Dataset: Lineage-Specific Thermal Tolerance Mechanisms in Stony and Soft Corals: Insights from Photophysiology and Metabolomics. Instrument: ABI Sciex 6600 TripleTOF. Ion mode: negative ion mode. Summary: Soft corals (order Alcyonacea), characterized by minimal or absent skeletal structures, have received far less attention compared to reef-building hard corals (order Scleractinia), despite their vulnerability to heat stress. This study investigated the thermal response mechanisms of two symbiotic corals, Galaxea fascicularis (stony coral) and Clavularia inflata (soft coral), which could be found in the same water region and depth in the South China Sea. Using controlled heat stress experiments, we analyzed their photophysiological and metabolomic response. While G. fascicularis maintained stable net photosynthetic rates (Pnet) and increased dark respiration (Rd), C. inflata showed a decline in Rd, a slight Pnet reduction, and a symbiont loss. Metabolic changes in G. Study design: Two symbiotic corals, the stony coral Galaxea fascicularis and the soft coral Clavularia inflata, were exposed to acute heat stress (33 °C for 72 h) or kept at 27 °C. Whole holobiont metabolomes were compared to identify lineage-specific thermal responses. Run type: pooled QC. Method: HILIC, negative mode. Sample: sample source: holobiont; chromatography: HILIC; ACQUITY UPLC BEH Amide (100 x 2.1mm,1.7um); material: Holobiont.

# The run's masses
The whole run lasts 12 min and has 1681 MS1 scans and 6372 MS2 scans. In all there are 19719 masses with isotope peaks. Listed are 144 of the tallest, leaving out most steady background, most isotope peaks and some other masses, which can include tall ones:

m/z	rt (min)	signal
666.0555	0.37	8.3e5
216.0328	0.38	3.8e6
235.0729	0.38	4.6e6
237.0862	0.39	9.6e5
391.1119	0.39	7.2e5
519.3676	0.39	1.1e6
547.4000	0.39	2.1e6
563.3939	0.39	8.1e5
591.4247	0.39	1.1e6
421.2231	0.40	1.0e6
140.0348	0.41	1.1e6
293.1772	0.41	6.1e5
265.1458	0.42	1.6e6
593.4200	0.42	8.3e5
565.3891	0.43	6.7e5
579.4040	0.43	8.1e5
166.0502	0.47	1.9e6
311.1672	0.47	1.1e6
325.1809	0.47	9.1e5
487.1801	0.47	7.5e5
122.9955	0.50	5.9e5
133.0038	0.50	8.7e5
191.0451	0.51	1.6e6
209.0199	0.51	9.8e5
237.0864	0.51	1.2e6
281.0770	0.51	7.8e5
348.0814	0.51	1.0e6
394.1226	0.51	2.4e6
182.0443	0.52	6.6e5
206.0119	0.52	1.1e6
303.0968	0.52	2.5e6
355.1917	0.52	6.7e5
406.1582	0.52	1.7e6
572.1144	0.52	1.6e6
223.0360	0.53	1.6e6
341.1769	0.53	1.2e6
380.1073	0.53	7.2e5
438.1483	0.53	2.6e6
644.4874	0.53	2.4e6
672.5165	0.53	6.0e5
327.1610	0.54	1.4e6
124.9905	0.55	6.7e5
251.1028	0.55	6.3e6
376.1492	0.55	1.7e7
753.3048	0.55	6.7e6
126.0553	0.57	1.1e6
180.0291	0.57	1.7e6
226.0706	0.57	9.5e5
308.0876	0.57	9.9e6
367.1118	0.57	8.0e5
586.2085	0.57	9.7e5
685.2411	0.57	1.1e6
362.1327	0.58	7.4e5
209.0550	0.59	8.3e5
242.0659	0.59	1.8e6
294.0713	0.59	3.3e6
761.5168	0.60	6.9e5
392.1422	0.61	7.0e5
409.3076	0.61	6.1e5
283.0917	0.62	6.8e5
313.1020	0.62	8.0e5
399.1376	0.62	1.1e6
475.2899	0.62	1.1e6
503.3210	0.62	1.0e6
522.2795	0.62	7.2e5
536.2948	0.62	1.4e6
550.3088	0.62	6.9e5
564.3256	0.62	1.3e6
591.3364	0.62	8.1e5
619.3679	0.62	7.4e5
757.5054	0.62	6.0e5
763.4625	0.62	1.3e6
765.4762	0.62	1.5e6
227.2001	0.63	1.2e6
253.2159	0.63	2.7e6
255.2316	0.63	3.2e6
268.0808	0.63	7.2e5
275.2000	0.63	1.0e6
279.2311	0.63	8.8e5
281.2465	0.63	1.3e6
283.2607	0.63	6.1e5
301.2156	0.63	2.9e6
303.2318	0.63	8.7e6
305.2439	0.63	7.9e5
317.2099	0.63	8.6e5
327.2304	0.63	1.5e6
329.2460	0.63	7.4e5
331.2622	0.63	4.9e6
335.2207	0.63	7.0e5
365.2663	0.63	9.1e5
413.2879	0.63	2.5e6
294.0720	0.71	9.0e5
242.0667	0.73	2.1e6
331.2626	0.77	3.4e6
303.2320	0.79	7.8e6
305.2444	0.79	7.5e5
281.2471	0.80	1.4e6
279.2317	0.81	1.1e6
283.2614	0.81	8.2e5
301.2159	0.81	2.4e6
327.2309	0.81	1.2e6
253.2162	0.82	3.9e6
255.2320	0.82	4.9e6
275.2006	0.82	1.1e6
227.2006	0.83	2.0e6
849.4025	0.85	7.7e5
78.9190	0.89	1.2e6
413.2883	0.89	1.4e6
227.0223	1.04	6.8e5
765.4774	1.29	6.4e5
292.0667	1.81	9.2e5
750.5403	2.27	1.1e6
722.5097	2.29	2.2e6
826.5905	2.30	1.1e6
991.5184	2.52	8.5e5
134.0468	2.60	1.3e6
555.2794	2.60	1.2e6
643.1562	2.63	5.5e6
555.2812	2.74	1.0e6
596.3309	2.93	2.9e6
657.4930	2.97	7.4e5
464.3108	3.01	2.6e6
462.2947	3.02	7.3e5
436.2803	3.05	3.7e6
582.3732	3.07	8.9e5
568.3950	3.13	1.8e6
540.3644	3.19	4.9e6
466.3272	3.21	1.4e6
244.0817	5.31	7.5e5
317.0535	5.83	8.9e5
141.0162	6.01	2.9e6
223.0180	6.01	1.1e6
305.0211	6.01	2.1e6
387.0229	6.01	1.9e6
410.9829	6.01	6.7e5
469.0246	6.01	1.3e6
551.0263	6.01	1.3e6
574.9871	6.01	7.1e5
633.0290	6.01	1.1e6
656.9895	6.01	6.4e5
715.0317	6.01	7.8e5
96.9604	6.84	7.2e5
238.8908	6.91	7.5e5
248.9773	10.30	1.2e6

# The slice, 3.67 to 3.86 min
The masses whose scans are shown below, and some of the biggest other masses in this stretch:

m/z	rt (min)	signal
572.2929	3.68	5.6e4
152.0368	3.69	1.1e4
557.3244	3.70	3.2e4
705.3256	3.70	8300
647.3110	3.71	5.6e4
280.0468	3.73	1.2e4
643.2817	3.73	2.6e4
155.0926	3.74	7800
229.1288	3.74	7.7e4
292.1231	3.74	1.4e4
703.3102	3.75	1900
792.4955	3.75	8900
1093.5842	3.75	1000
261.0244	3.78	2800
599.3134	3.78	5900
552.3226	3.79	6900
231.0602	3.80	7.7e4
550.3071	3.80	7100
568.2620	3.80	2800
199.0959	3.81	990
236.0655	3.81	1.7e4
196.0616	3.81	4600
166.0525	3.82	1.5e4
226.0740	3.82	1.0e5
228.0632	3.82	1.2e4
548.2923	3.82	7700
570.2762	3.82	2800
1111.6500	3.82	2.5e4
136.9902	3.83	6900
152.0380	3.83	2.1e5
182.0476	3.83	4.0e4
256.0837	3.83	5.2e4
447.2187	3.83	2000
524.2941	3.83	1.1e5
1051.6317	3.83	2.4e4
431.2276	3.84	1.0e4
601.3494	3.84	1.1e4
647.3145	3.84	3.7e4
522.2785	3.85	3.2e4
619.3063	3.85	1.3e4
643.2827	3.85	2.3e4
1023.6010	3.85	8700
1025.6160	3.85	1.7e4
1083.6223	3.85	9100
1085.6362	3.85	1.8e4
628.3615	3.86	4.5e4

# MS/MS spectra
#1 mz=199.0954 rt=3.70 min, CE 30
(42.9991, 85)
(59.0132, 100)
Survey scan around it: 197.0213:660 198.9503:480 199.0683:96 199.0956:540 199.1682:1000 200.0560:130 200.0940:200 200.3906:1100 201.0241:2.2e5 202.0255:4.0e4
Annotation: Best ion formula, uncertain: C10H15O4-. A better scan would help confirm this. The spectrum may be mixed.
Annotated peaks: 59.0132: C2H3O2- (loss of C8H12O2)

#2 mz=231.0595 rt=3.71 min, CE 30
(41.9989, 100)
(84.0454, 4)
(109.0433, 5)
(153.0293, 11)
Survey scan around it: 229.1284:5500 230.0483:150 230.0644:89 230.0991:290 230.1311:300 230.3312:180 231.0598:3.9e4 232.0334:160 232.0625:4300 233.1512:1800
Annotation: C8H11N2O6-; most likely C8H12N2O6 as [M-H]-. No structure assigned. A better scan would help confirm this.
Annotated peaks: 153.0293: C6H5N2O3- (loss of C2H6O3); 84.0454: C4H6NO- (loss of C4H5NO5); 41.9989: CNO- (loss of C7H11NO5)

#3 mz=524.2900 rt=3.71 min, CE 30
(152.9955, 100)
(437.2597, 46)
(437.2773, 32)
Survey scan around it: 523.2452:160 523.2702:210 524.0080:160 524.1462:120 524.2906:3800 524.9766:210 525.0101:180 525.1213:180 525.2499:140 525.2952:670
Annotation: Probably LPS 18:1, C24H46NO9P, as [M-H]-. What was isolated is the M+2 isotope of that ion.

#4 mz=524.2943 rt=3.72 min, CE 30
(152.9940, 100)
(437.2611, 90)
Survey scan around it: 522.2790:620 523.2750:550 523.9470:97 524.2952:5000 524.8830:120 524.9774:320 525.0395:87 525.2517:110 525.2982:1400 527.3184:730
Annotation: Tentatively the lipid LPS 18:0 (C24H48NO9P, [M-H]-).
Annotated peaks: 152.9940: C3H6O5P-

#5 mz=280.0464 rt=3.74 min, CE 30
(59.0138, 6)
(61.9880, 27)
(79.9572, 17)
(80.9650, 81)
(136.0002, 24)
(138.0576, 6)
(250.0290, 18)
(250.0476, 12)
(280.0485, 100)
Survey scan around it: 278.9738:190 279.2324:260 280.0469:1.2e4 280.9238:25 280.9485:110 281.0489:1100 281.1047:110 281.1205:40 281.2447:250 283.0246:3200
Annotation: Best ion formula, uncertain: C9H14NO7S-.
Annotated peaks: 280.0485: precursor; 80.9650: HO3S- (loss of C9H13NO4); 59.0138: C2H3O2-

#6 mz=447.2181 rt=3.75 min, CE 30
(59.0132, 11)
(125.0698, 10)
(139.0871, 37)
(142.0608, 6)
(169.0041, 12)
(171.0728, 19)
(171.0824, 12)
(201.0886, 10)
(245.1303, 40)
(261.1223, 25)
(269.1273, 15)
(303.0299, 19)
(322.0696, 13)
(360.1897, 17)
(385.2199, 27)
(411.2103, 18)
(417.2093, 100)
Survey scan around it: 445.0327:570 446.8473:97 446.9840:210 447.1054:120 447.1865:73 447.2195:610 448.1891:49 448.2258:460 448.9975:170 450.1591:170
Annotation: Losses from the precursor: CH2O to 417.2093. Low-mass fragments fit 59.0132 C2H3O2-. No confident formula. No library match.

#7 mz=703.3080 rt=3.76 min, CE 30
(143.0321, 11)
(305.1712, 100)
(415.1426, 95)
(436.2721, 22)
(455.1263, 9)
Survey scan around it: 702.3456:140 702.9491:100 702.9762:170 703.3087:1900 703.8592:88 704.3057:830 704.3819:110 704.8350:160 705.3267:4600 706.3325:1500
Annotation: Best ion formula, uncertain: C33H52O14P-. Another ion of the same compound would help confirm this.

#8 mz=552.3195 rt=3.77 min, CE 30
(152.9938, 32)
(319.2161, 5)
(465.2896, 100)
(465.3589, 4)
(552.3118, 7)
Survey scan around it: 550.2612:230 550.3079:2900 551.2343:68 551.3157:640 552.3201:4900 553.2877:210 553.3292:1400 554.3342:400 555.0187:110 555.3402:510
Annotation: Best ion formula, uncertain: C26H49NO9P-. What was isolated is the M+2 isotope of that ion.

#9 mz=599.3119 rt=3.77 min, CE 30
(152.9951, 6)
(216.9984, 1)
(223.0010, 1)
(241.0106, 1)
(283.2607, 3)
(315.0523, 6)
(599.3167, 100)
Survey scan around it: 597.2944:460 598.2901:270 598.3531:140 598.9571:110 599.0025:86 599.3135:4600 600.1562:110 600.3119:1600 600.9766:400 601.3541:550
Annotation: The ion is C27H52O12P-.
Annotated peaks: 599.3167: precursor; 283.2607: C18H35O2-; 241.0106: C6H10O8P-; 216.9984: C7H5O8-; 152.9951: C3H6O5P-

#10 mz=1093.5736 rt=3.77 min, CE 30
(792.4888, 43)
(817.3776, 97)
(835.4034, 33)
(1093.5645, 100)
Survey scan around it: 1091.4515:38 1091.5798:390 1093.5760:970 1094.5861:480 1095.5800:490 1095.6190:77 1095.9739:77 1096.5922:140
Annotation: Best ion formula, uncertain: C52H91N2O18P2-. Another ion of the same compound would help confirm this.

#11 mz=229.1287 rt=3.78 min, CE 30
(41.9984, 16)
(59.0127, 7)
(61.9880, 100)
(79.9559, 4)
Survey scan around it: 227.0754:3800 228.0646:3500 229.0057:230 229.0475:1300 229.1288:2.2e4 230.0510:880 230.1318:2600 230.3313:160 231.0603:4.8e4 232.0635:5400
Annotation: Formula candidates: C9H17N4O3-, score 0.10. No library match.

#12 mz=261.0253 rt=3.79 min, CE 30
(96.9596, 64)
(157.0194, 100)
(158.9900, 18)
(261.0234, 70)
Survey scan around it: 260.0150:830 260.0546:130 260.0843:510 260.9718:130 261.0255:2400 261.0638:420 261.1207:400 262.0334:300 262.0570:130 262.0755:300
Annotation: Best ion formula, uncertain: C7H8F3O7-. Another ion of the same compound would help confirm this. Much of the strong signal is not assigned to this ion.

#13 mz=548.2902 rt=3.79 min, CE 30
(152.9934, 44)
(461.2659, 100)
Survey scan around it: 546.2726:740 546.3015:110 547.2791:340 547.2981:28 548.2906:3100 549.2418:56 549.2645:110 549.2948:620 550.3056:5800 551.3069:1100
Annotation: Best ion formula, uncertain: C26H45NO9P-. What was isolated is the M+2 isotope of that ion.

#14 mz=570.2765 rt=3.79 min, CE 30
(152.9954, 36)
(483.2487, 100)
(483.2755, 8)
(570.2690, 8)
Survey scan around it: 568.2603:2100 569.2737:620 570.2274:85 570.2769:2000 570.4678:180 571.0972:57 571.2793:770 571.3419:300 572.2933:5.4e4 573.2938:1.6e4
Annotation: Probably LPS 22:5, C28H46NO9P, as [M-H]-.
Annotated peaks: 483.2487: C25H40O7P- (loss of C3H5NO2); 152.9954: C3H6O5P-

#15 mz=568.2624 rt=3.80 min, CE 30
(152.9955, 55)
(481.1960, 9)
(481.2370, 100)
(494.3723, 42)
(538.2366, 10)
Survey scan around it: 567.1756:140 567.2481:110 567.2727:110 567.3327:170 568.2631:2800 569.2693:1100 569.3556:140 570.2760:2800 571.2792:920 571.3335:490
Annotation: Tentatively the lipid LPS 22:6 (C28H44NO9P, [M-H]-). A better scan would help confirm this.
Annotated peaks: 481.2370: C25H38O7P- (loss of C3H5NO2); 481.1960: C24H34O8P- (loss of C4H9NO); 152.9955: C3H6O5P-

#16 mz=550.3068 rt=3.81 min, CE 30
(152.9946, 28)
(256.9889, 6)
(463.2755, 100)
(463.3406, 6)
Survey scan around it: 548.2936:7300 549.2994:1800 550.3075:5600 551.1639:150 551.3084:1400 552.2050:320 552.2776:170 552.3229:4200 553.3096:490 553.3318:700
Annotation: The ion is C26H49NO9P-. A better scan would help confirm this.

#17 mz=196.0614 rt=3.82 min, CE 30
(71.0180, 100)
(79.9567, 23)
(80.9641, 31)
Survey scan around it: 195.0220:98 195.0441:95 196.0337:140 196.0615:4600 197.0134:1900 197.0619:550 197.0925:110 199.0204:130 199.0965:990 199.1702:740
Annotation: Best ion formula, uncertain: C9H10NO4-. Much of the strong signal is not assigned to this ion.

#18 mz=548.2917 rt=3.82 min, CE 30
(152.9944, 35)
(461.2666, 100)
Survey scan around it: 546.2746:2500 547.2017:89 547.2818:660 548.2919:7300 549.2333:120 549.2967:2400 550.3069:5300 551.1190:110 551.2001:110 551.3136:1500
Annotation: C26H47NO9P-; most likely C26H48NO9P as [M-H]-. No structure assigned. A better scan would help confirm this.
Annotated peaks: 461.2666: C23H42O7P- (loss of C3H5NO2); 152.9944: C3H6O5P-

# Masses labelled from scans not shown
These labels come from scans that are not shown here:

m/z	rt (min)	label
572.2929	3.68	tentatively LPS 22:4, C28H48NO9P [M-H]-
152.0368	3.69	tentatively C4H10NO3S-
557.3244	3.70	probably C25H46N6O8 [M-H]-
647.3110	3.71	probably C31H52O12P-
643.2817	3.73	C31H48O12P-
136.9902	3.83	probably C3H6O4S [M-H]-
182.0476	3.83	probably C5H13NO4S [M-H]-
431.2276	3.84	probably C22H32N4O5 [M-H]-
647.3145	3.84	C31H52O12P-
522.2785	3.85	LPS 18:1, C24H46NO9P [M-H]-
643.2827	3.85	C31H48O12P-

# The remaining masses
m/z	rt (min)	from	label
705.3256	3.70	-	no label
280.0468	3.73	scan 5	tentatively C9H14NO7S-
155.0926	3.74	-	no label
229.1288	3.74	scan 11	no label
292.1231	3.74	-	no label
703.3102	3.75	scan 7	tentatively C33H52O14P-
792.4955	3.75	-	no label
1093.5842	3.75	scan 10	tentatively C52H91N2O18P2-
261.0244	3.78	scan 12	tentatively C7H8F3O7- (the spectrum may be mixed)
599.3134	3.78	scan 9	C27H52O12P-
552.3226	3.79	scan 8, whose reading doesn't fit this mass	no label
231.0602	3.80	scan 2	probably C8H12N2O6 [M-H]-
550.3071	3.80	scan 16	probably C26H49NO9P-
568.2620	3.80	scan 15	tentatively LPS 22:6, C28H44NO9P [M-H]-
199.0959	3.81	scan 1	tentatively C10H15O4- (the spectrum may be mixed)
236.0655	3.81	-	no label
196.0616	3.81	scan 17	tentatively C9H10NO4- (the spectrum may be mixed)
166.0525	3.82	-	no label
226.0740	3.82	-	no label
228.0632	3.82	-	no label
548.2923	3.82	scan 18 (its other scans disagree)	probably C26H48NO9P [M-H]-
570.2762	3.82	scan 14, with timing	likely LPS 22:5, C28H46NO9P [M-H]-, though it may just be [M+Na-2H]- of the molecule that gives 548.2923 (C26H48NO9P)
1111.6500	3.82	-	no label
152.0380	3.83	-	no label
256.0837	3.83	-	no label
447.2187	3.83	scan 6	no label
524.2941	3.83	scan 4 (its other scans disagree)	tentatively LPS 18:0, C24H48NO9P [M-H]-
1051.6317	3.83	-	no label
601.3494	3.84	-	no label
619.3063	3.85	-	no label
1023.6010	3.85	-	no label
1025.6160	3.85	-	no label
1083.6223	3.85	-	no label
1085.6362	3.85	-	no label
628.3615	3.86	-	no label